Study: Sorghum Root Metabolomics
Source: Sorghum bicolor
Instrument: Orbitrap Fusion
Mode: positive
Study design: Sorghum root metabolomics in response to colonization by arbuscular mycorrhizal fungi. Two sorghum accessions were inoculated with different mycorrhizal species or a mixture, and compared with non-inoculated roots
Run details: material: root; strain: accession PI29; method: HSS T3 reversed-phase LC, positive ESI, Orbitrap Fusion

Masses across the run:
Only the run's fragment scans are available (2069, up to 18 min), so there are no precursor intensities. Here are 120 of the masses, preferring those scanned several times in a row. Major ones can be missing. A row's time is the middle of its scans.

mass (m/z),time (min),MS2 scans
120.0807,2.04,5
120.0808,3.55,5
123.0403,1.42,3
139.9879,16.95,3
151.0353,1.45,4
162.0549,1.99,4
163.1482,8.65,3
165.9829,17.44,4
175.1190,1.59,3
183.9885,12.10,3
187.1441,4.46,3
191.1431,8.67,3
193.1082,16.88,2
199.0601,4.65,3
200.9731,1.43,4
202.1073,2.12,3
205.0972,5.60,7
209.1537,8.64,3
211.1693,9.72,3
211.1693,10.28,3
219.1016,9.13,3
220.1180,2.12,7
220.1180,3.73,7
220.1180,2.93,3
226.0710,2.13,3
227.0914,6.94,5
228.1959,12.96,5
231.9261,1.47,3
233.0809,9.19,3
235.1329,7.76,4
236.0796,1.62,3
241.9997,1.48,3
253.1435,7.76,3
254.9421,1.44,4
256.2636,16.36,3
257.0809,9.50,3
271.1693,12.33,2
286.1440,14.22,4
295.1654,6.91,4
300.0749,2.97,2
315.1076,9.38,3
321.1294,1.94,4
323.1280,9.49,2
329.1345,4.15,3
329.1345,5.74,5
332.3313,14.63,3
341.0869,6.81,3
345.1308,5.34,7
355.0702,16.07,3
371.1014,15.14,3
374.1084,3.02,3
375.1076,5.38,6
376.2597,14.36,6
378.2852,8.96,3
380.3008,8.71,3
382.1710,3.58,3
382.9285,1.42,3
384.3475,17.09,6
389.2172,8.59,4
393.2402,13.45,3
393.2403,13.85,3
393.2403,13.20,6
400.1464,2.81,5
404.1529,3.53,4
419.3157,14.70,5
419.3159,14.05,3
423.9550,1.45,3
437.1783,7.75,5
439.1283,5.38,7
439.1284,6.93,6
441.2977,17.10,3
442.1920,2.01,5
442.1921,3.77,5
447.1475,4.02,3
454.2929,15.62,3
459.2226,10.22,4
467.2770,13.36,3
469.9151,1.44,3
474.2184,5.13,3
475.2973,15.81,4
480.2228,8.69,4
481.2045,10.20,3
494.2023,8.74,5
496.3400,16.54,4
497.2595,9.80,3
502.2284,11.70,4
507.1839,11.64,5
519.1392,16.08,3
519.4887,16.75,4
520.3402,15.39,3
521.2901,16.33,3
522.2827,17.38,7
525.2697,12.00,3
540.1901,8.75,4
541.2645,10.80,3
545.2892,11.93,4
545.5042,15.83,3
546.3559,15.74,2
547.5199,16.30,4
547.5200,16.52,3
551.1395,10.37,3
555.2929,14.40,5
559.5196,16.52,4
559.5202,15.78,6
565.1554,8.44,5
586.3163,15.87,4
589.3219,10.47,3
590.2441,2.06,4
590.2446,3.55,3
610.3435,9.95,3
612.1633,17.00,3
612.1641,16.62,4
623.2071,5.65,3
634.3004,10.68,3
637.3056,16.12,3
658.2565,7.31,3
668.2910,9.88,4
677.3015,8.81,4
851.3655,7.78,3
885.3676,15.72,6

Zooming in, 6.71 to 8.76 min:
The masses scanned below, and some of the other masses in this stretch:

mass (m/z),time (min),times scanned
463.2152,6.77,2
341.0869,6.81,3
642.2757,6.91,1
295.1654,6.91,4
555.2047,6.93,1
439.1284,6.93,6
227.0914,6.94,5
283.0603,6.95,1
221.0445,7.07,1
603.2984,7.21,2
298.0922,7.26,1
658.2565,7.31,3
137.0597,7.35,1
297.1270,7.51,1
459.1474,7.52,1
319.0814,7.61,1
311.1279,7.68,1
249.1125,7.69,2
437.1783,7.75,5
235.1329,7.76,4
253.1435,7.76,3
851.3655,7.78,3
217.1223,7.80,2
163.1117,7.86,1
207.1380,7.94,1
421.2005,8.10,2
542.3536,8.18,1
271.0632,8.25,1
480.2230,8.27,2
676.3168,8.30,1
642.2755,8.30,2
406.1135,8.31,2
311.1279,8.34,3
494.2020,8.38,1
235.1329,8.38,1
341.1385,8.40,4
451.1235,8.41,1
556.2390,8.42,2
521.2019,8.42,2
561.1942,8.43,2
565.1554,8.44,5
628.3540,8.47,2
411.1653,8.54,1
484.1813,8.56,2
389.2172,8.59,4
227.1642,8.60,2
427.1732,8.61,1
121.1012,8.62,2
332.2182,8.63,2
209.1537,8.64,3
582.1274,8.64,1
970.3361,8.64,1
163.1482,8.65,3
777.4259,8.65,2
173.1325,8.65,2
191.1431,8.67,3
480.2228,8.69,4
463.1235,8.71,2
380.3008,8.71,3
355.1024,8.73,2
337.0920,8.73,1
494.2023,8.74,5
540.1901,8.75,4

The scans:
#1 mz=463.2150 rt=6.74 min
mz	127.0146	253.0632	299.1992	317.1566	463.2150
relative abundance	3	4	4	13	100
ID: Best ion formula, uncertain: C19H36NaO11+.
Peaks:
  317.1566 = C13H26NaO7+
  463.2150 = precursor

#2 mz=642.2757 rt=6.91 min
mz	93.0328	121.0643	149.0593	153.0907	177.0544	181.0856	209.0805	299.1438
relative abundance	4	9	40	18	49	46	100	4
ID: Likely formula C30H40O14 ([M+NH4]+, ion C30H44NO14+).
Peaks:
  93.0328 = C6H5O+
  121.0643 = C8H9O+
  149.0593 = C9H9O2+
  153.0907 = C9H13O2+
  177.0544 = C10H9O3+
  181.0856 = C10H13O3+
  209.0805 = C11H13O4+

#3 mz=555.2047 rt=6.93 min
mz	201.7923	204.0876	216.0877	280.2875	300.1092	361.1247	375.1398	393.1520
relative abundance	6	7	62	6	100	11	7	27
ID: Not annotated.

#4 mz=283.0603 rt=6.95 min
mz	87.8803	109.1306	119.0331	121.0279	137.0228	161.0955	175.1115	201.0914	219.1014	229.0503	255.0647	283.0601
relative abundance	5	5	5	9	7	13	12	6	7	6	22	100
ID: Best ion formula, uncertain: C16H11O5+.

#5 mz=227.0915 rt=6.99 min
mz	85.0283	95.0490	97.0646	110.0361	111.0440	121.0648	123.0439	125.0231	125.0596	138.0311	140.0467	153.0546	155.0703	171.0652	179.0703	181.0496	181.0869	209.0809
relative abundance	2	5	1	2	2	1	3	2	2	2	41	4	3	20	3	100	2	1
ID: [M+H]+ of C11H14O5; a weak lead is COc1cc(C(=O)CCO)cc(OC)c1O or something close to it.
Possible structures for C11H14O5 [M+H]+ (probability):
  COc1cc(C(=O)CCO)cc(OC)c1O (0.38)
  3-hydroxy-1-(3-hydroxy-4,5-dimethoxyphenyl)propan-1-one, COc1cc(C(=O)CCO)cc(O)c1OC (0.04)
  something else (0.58)
Peaks:
  95.0490 = C6H7O+
  140.0467 = C7H8O3+•
  171.0652 = C8H11O4+ (loss of C3H4O)
  181.0496 = C9H9O4+ (loss of C2H6O)

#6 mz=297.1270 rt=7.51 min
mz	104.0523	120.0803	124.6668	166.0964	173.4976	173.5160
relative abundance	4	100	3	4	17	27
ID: Likely formula C14H20N2O3S ([M+H]+, ion C14H21N2O3S+).
Peaks:
  104.0523 = C4H10NS+
  120.0803 = C8H10N+

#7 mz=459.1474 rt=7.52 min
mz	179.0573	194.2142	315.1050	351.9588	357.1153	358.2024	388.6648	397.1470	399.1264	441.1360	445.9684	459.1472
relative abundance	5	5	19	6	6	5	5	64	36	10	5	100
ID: Likely formula C18H28O12 ([M+Na]+, ion C18H28NaO12+).
Peaks:
  315.1050 = C12H20NaO8+
  357.1153 = C14H22NaO9+
  399.1264 = C18H23O10+
  441.1360 = C18H26NaO11+ (loss of H2O)
  459.1472 = precursor

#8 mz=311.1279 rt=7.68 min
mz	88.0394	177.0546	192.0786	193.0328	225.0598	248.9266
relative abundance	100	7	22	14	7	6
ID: Ion formula C19H19O4+; adduct and structure open. This scan alone may not settle the call. Much of the strong signal is not assigned to this ion.

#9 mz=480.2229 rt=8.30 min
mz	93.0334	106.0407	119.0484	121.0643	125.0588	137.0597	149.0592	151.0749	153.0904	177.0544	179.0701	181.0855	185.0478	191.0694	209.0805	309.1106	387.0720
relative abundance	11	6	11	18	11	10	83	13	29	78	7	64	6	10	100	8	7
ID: Likely formula C24H30O9 ([M+NH4]+, ion C24H34NO9+).
Peaks:
  93.0334 = C6H5O+
  119.0484 = C8H7O+
  121.0643 = C8H9O+
  125.0588 = C7H9O2+
  137.0597 = C8H9O2+
  149.0592 = C9H9O2+
  151.0749 = C9H11O2+
  153.0904 = C9H13O2+
  177.0544 = C10H9O3+
  179.0701 = C10H11O3+
  181.0855 = C10H13O3+
  191.0694 = C11H11O3+
  209.0805 = C11H13O4+

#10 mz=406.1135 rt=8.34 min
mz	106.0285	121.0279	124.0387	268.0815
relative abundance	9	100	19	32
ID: Likely formula C19H19NO9 ([M+H]+, ion C19H20NO9+).
Possible structures for C19H19NO9 [M+H]+ (probability):
  O=C(OCC1OC(OC(=O)c2ccc(O)cc2)C(O)C(O)C1O)c1cccnc1 (in silico) (0.16)
  O=C(OCC1OC(OC(=O)c2cccnc2)C(O)C(O)C1O)c1ccc(O)cc1 (in silico) (0.03)
  something else (0.81)
Peaks:
  106.0285 = C6H4NO+
  121.0279 = C7H5O2+
  124.0387 = C6H6NO2+
  268.0815 = C12H14NO6+

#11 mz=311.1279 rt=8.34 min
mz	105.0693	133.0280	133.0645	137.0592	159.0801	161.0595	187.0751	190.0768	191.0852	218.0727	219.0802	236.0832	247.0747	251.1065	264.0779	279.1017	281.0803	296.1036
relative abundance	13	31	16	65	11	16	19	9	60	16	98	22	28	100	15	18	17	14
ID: Ion formula C19H19O4+; adduct and structure open.
Peaks:
  105.0693 = C8H9+
  133.0280 = C8H5O2+
  133.0645 = C9H9O+
  137.0592 = C8H9O2+
  159.0801 = C11H11O+
  161.0595 = C10H9O2+
  187.0751 = C12H11O2+
  191.0852 = C15H11+
  218.0727 = C16H10O+•
  219.0802 = C16H11O+ (loss of C3H8O3)
  236.0832 = C16H12O2+•
  247.0747 = C17H11O2+
  251.1065 = C17H15O2+ (loss of C2H4O2)
  264.0779 = C17H12O3+•
  279.1017 = C18H15O3+ (loss of CH4O)
  281.0803 = C17H13O4+ (loss of C2H6)
  296.1036 = C18H16O4+•

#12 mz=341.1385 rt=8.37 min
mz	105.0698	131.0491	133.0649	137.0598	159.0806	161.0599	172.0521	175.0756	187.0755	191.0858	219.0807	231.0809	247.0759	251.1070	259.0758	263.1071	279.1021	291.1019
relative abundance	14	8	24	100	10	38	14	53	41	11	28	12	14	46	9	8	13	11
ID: Ion formula C20H21O5+; adduct and structure open.
Possible structures for C20H22O6 [M+H-H2O]+ (probability):
  Dehydrodiconiferyl alcohol, COc1cc(C2Oc3c(OC)cc(C=CCO)cc3C2CO)ccc1O (0.10)
  COc1cc(C2Oc3cc(C=CCO)cc(OC)c3C2CO)ccc1O (0.03)
  something else (0.87)
Peaks:
  105.0698 = C8H9+
  131.0491 = C9H7O+
  133.0649 = C9H9O+
  137.0598 = C8H9O2+
  159.0806 = C11H11O+
  161.0599 = C10H9O2+
  172.0521 = C11H8O2+•
  175.0756 = C11H11O2+
  187.0755 = C12H11O2+
  191.0858 = C15H11+
  219.0807 = C16H11O+

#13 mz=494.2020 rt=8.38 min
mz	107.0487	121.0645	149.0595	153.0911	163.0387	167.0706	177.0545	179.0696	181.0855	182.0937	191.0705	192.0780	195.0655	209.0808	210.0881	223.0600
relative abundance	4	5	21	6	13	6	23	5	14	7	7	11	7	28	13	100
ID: Likely formula C24H28O10 ([M+NH4]+, ion C24H32NO10+).
Possible structures for C24H28O10 [M+NH4]+ (probability):
  COc1cc(C(=O)C(COC(C)=O)Oc2c(OC)cc(C)cc2OC)cc(OC)c1OC(C)=O (0.08)
  COc1cc(C(OC(C)=O)C(C)Oc2c(OC)cc(C=CC(=O)O)cc2OC)cc(OC)c1O (in silico) (0.04)
  something else (0.88)
Peaks:
  121.0645 = C8H9O+
  149.0595 = C9H9O2+
  153.0911 = C9H13O2+
  163.0387 = C9H7O3+
  167.0706 = C9H11O3+
  177.0545 = C10H9O3+
  179.0696 = C10H11O3+
  181.0855 = C10H13O3+
  191.0705 = C11H11O3+
  192.0780 = C11H12O3+•
  195.0655 = C10H11O4+
  209.0808 = C11H13O4+
  210.0881 = C11H14O4+•
  223.0600 = C11H11O5+

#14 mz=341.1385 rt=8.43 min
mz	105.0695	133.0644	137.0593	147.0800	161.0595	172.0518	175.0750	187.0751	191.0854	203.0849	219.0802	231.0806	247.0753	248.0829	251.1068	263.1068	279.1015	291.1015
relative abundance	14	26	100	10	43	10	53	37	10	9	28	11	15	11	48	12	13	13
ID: Ion formula C20H21O5+; adduct and structure open.
Possible structures for C20H22O6 [M+H-H2O]+ (probability):
  Dehydrodiconiferyl alcohol, COc1cc(C2Oc3c(OC)cc(C=CCO)cc3C2CO)ccc1O (0.09)
  COc1cc(C2Oc3cc(C=CCO)cc(OC)c3C2CO)ccc1O (0.03)
  something else (0.88)
Peaks:
  105.0695 = C8H9+
  133.0644 = C9H9O+
  137.0593 = C8H9O2+
  147.0800 = C10H11O+
  161.0595 = C10H9O2+
  172.0518 = C11H8O2+•
  175.0750 = C11H11O2+
  187.0751 = C12H11O2+
  191.0854 = C15H11+
  203.0849 = C16H11+
  219.0802 = C16H11O+
  231.0806 = C17H11O+
  247.0753 = C17H11O2+
  248.0829 = C17H12O2+•
  251.1068 = C17H15O2+ (loss of C3H6O3)
  263.1068 = C18H15O2+ (loss of C2H6O3)
  279.1015 = C18H15O3+ (loss of C2H6O2)
  291.1015 = C19H15O3+

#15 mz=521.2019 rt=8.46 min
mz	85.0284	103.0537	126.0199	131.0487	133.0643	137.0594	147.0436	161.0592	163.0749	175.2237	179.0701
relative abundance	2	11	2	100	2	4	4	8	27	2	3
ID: Ion formula C26H33O11+; adduct and structure open.
Peaks:
  103.0537 = C8H7+
  131.0487 = C9H7O+
  161.0592 = C10H9O2+
  163.0749 = C10H11O2+

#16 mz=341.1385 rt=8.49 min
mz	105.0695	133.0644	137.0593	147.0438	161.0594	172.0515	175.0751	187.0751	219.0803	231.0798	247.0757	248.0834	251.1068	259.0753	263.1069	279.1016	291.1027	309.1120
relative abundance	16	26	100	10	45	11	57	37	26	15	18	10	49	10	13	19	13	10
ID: Ion formula C20H21O5+; adduct and structure open.
Possible structures for C20H22O6 [M+H-H2O]+ (probability):
  Dehydrodiconiferyl alcohol, COc1cc(C2Oc3c(OC)cc(C=CCO)cc3C2CO)ccc1O (0.09)
  COc1cc(C2Oc3cc(C=CCO)cc(OC)c3C2CO)ccc1O (0.03)
  something else (0.88)
Peaks:
  105.0695 = C8H9+
  133.0644 = C9H9O+
  137.0593 = C8H9O2+
  147.0438 = C9H7O2+
  161.0594 = C10H9O2+
  172.0515 = C11H8O2+•
  175.0751 = C11H11O2+
  187.0751 = C12H11O2+
  219.0803 = C16H11O+
  231.0798 = C17H11O+
  248.0834 = C17H12O2+•
  251.1068 = C17H15O2+ (loss of C3H6O3)
  259.0753 = C18H11O2+
  263.1069 = C18H15O2+ (loss of C2H6O3)
  279.1016 = C18H15O3+ (loss of C2H6O2)
  309.1120 = C19H17O4+ (loss of CH4O)

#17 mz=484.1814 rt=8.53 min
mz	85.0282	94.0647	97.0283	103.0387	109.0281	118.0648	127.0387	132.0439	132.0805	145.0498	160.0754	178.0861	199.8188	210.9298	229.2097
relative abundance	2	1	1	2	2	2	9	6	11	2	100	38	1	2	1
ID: Ion formula C22H30NO11+; adduct and structure open.
Peaks:
  127.0387 = C6H7O3+
  132.0439 = C8H6NO+
  132.0805 = C9H10N+
  160.0754 = C10H10NO+
  178.0861 = C10H12NO2+

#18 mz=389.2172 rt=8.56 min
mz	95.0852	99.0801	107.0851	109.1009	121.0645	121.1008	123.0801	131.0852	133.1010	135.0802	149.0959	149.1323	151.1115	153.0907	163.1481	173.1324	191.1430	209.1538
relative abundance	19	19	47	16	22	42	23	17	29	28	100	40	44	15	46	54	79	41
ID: Likely formula C19H32O8 ([M+H]+, ion C19H33O8+). Likely class: Fatty Acyls.
Peaks:
  95.0852 = C7H11+
  99.0801 = C6H11O+
  107.0851 = C8H11+
  109.1009 = C8H13+
  121.0645 = C8H9O+
  121.1008 = C9H13+
  123.0801 = C8H11O+
  131.0852 = C10H11+
  133.1010 = C10H13+
  135.0802 = C9H11O+
  149.0959 = C10H13O+
  149.1323 = C11H17+
  151.1115 = C10H15O+
  153.0907 = C9H13O2+
  163.1481 = C12H19+
  173.1324 = C13H17+
  191.1430 = C13H19O+
  209.1538 = C13H21O2+

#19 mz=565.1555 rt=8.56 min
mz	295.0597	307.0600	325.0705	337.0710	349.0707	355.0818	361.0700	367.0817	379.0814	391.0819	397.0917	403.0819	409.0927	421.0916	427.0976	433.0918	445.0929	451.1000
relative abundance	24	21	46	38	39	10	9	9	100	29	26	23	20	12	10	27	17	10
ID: [M+H]+, C26H28O14, O=c1cc(-c2ccc(O)cc2)oc2c(C3OC(CO)C(O)C(O)C3O)c(O)c(C3OCC(O)C(O)C3O)c(O)c12, Isoschaftoside [level 2].
Peaks:
  295.0597 = C17H11O5+
  307.0600 = C18H11O5+
  325.0705 = C18H13O6+
  397.0917 = C21H17O8+
  421.0916 = C23H17O8+
  433.0918 = C24H17O8+
  451.1000 = C24H19O9+

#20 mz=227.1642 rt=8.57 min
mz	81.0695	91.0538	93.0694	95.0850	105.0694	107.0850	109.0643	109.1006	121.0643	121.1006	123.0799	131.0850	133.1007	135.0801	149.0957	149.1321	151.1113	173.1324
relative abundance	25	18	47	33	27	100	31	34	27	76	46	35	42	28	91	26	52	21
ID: Likely formula C13H22O3 ([M+H]+, ion C13H23O3+).
Peaks:
  81.0695 = C6H9+
  91.0538 = C7H7+
  93.0694 = C7H9+
  95.0850 = C7H11+
  105.0694 = C8H9+
  107.0850 = C8H11+
  109.0643 = C7H9O+
  109.1006 = C8H13+
  121.0643 = C8H9O+
  121.1006 = C9H13+
  123.0799 = C8H11O+
  131.0850 = C10H11+
  133.1007 = C10H13+
  149.0957 = C10H13O+
  149.1321 = C11H17+ (loss of C2H6O3)
  151.1113 = C10H15O+ (loss of C3H8O2)
  173.1324 = C13H17+ (loss of 3 H2O)

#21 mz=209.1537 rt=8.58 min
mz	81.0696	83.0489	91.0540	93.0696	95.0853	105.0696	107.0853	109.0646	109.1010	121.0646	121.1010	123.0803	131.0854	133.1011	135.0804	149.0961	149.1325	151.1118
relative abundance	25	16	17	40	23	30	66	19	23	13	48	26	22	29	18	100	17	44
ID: Appears at about the same time as scan 20, and the two masses fit one molecule, C13H22O3, as [M+H]+ there and [M+H-H2O]+ here. That would make the ion C13H21O2+.
Peaks:
  81.0696 = C6H9+
  83.0489 = C5H7O+
  91.0540 = C7H7+
  93.0696 = C7H9+
  95.0853 = C7H11+
  105.0696 = C8H9+
  107.0853 = C8H11+
  109.0646 = C7H9O+
  109.1010 = C8H13+
  121.0646 = C8H9O+ (loss of C5H12O)
  121.1010 = C9H13+ (loss of C4H8O2)
  123.0803 = C8H11O+ (loss of C5H10O)
  131.0854 = C10H11+
  133.1011 = C10H13+ (loss of C3H8O2)
  135.0804 = C9H11O+ (loss of C4H10O)
  149.0961 = C10H13O+ (loss of C3H8O)
  149.1325 = C11H17+ (loss of C2H4O2)
  151.1118 = C10H15O+ (loss of C3H6O)

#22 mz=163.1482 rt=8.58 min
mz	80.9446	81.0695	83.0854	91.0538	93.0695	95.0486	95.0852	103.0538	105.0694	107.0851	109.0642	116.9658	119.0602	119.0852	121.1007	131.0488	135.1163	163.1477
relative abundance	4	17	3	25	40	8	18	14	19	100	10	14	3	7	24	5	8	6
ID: Ion formula C12H19+; adduct and structure open.
Peaks:
  81.0695 = C6H9+ (loss of C6H10)
  91.0538 = C7H7+ (loss of C5H12)
  93.0695 = C7H9+ (loss of C5H10)
  95.0852 = C7H11+ (loss of C5H8)
  105.0694 = C8H9+ (loss of C4H10)
  107.0851 = C8H11+ (loss of C4H8)
  119.0852 = C9H11+ (loss of C3H8)
  121.1007 = C9H13+ (loss of C3H6)
  135.1163 = C10H15+ (loss of C2H4)
  163.1477 = precursor

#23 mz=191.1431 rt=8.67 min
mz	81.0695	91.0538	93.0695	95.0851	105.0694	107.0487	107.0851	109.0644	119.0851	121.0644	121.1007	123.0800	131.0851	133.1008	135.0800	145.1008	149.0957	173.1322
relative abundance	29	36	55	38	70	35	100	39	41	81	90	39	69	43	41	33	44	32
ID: Appears at about the same time as scan 20, and together they fit one molecule, C13H22O3, as [M+H]+ there and [M+H-2H2O]+ here. So this ion is probably C13H19O+.
Peaks:
  81.0695 = C6H9+
  91.0538 = C7H7+
  93.0695 = C7H9+ (loss of C6H10O)
  95.0851 = C7H11+ (loss of C6H8O)
  105.0694 = C8H9+ (loss of C5H10O)
  107.0487 = C7H7O+ (loss of C6H12)
  107.0851 = C8H11+ (loss of C5H8O)
  109.0644 = C7H9O+ (loss of C6H10)
  119.0851 = C9H11+ (loss of C4H8O)
  121.0644 = C8H9O+ (loss of C5H10)
  121.1007 = C9H13+ (loss of C4H6O)
  123.0800 = C8H11O+ (loss of C5H8)
  131.0851 = C10H11+ (loss of C3H8O)
  133.1008 = C10H13+ (loss of C3H6O)
  135.0800 = C9H11O+ (loss of C4H8)
  145.1008 = C11H13+ (loss of C2H6O)
  149.0957 = C10H13O+ (loss of C3H6)
  173.1322 = C13H17+ (loss of H2O)

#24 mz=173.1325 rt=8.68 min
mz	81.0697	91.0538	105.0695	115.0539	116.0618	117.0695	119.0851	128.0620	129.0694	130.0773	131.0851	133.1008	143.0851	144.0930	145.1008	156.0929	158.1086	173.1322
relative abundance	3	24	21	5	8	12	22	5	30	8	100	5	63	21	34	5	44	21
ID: Ion formula C13H17+; adduct and structure open.
Peaks:
  91.0538 = C7H7+ (loss of C6H10)
  105.0695 = C8H9+ (loss of C5H8)
  115.0539 = C9H7+ (loss of C4H10)
  117.0695 = C9H9+ (loss of C4H8)
  119.0851 = C9H11+ (loss of C4H6)
  129.0694 = C10H9+ (loss of C3H8)
  131.0851 = C10H11+ (loss of C3H6)
  133.1008 = C10H13+ (loss of C3H4)
  143.0851 = C11H11+ (loss of C2H6)
  144.0930 = C11H12+•
  145.1008 = C11H13+ (loss of C2H4)
  158.1086 = C12H14+•
  173.1322 = precursor

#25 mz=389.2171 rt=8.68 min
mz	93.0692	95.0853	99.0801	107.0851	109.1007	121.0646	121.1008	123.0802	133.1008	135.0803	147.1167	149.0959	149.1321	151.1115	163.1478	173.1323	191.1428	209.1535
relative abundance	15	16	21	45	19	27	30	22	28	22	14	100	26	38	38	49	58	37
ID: Likely formula C19H32O8 ([M+H]+, ion C19H33O8+).
Peaks:
  93.0692 = C7H9+
  95.0853 = C7H11+
  99.0801 = C6H11O+
  107.0851 = C8H11+
  109.1007 = C8H13+
  121.0646 = C8H9O+
  121.1008 = C9H13+
  123.0802 = C8H11O+
  133.1008 = C10H13+
  135.0803 = C9H11O+
  147.1167 = C11H15+
  149.0959 = C10H13O+
  149.1321 = C11H17+
  151.1115 = C10H15O+
  163.1478 = C12H19+
  173.1323 = C13H17+
  191.1428 = C13H19O+
  209.1535 = C13H21O2+

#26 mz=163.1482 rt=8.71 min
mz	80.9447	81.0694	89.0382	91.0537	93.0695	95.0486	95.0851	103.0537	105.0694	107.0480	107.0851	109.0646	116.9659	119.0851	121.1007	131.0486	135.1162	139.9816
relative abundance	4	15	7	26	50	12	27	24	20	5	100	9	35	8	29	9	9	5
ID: Ion formula C12H19+; adduct and structure open.
Peaks:
  81.0694 = C6H9+ (loss of C6H10)
  91.0537 = C7H7+ (loss of C5H12)
  93.0695 = C7H9+ (loss of C5H10)
  95.0851 = C7H11+ (loss of C5H8)
  105.0694 = C8H9+ (loss of C4H10)
  107.0851 = C8H11+ (loss of C4H8)
  119.0851 = C9H11+ (loss of C3H8)
  121.1007 = C9H13+ (loss of C3H6)
  135.1162 = C10H15+ (loss of C2H4)

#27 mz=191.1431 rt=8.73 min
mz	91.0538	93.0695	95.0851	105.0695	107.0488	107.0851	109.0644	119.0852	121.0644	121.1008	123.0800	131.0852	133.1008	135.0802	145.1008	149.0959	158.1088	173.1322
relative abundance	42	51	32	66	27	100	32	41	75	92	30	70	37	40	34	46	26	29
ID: Comes out with scan 20, and the two masses fit one molecule, C13H22O3, as [M+H]+ there and [M+H-2H2O]+ here. So this ion is probably C13H19O+.
Peaks:
  91.0538 = C7H7+
  93.0695 = C7H9+ (loss of C6H10O)
  95.0851 = C7H11+ (loss of C6H8O)
  105.0695 = C8H9+ (loss of C5H10O)
  107.0488 = C7H7O+ (loss of C6H12)
  107.0851 = C8H11+ (loss of C5H8O)
  109.0644 = C7H9O+ (loss of C6H10)
  119.0852 = C9H11+ (loss of C4H8O)
  121.0644 = C8H9O+ (loss of C5H10)
  121.1008 = C9H13+ (loss of C4H6O)
  123.0800 = C8H11O+ (loss of C5H8)
  131.0852 = C10H11+ (loss of C3H8O)
  133.1008 = C10H13+ (loss of C3H6O)
  135.0802 = C9H11O+ (loss of C4H8)
  145.1008 = C11H13+ (loss of C2H6O)
  149.0959 = C10H13O+ (loss of C3H6)
  158.1088 = C12H14+•
  173.1322 = C13H17+ (loss of H2O)

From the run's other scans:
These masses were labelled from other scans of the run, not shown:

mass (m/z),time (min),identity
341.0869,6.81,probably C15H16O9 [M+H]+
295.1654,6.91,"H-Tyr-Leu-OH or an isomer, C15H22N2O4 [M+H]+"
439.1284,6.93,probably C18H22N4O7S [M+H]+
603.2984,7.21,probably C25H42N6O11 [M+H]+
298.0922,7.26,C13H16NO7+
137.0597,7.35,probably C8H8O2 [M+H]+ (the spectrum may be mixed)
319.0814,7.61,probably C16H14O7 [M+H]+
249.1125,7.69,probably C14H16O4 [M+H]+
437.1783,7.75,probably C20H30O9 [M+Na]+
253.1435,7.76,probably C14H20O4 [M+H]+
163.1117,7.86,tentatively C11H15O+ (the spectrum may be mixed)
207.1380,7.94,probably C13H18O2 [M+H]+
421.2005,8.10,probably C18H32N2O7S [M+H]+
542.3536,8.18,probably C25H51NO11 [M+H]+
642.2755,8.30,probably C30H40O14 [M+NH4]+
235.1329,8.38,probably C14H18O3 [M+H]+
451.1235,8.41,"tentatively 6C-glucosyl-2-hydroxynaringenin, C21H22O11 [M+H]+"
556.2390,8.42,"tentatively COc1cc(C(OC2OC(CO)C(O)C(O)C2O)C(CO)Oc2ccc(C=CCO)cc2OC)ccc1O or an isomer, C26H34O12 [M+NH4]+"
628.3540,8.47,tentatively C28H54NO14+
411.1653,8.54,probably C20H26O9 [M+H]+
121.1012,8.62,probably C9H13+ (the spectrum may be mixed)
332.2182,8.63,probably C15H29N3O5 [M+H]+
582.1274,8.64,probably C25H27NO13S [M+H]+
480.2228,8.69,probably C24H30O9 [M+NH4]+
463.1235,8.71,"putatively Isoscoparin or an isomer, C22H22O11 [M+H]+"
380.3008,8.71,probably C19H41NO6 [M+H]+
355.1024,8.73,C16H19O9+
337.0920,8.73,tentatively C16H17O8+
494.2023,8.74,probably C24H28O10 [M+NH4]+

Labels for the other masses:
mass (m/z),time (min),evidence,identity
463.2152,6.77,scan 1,tentatively C19H36NaO11+
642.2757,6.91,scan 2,probably C30H40O14 [M+NH4]+
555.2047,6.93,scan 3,unassigned
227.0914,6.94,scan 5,"tentatively COc1cc(C(=O)CCO)cc(OC)c1O or an isomer, C11H14O5 [M+H]+"
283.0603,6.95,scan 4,tentatively C16H11O5+
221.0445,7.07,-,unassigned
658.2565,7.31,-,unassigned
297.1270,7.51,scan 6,probably C14H20N2O3S [M+H]+
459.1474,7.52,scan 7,probably C18H28O12 [M+Na]+
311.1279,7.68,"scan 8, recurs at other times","probably C19H19O4+ (the spectrum may be mixed) (perhaps background, or a peak's tail)"
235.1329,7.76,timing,probably [M+H-H2O]+ of the molecule that gives 253.1435 (C14H20O4)
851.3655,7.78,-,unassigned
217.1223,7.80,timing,probably [M+H-2H2O]+ of the molecule that gives 253.1435 (C14H20O4)
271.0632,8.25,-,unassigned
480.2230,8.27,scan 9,probably C24H30O9 [M+NH4]+
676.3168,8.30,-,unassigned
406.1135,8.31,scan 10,probably C19H19NO9 [M+H]+
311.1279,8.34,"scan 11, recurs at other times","C19H19O4+ (perhaps background, or a peak's tail)"
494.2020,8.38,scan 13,probably C24H28O10 [M+NH4]+
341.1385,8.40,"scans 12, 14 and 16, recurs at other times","C20H21O5+ (perhaps background, or a peak's tail)"
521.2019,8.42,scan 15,C26H33O11+
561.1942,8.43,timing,probably [M+Na]+ of the molecule that gives 556.2390 (C26H34O12)
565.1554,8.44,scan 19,"putatively Isoschaftoside, C26H28O14 [M+H]+"
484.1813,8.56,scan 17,C22H30NO11+
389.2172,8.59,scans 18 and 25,probably C19H32O8 [M+H]+
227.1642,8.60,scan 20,probably C13H22O3 [M+H]+
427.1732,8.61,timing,probably [M+K]+ of the molecule that gives 389.2172 (C19H32O8)
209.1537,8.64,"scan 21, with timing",probably [M+H-H2O]+ of the molecule that gives 227.1642 (C13H22O3)
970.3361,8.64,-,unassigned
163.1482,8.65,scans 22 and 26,C12H19+
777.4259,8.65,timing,probably [2M+H]+ of the molecule that gives 389.2172 (C19H32O8)
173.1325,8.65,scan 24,C13H17+
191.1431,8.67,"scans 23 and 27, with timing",probably [M+H-2H2O]+ of the molecule that gives 227.1642 (C13H22O3)
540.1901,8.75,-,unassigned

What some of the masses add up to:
- At 7.76 min, 3 masses probably come from one molecule, C14H20O4: 253.1435 [M+H]+, 235.1329 [M+H-H2O]+ and 217.1223 [M+H-2H2O]+.
- At 8.42 min, 2 masses probably come from one molecule, tentatively COc1cc(C(OC2OC(CO)C(O)C(O)C2O)C(CO)Oc2ccc(C=CCO)cc2OC)ccc1O or an isomer (C26H34O12): 556.2390 [M+NH4]+ and 561.1942 [M+Na]+.
- At 8.59 min, 3 masses probably come from one molecule, C19H32O8: 389.2172 [M+H]+, 427.1732 [M+K]+ and 777.4259 [2M+H]+.
- At 8.60 min, 3 masses probably come from one molecule, C13H22O3: 227.1642 [M+H]+, 209.1537 [M+H-H2O]+ and 191.1431 [M+H-2H2O]+.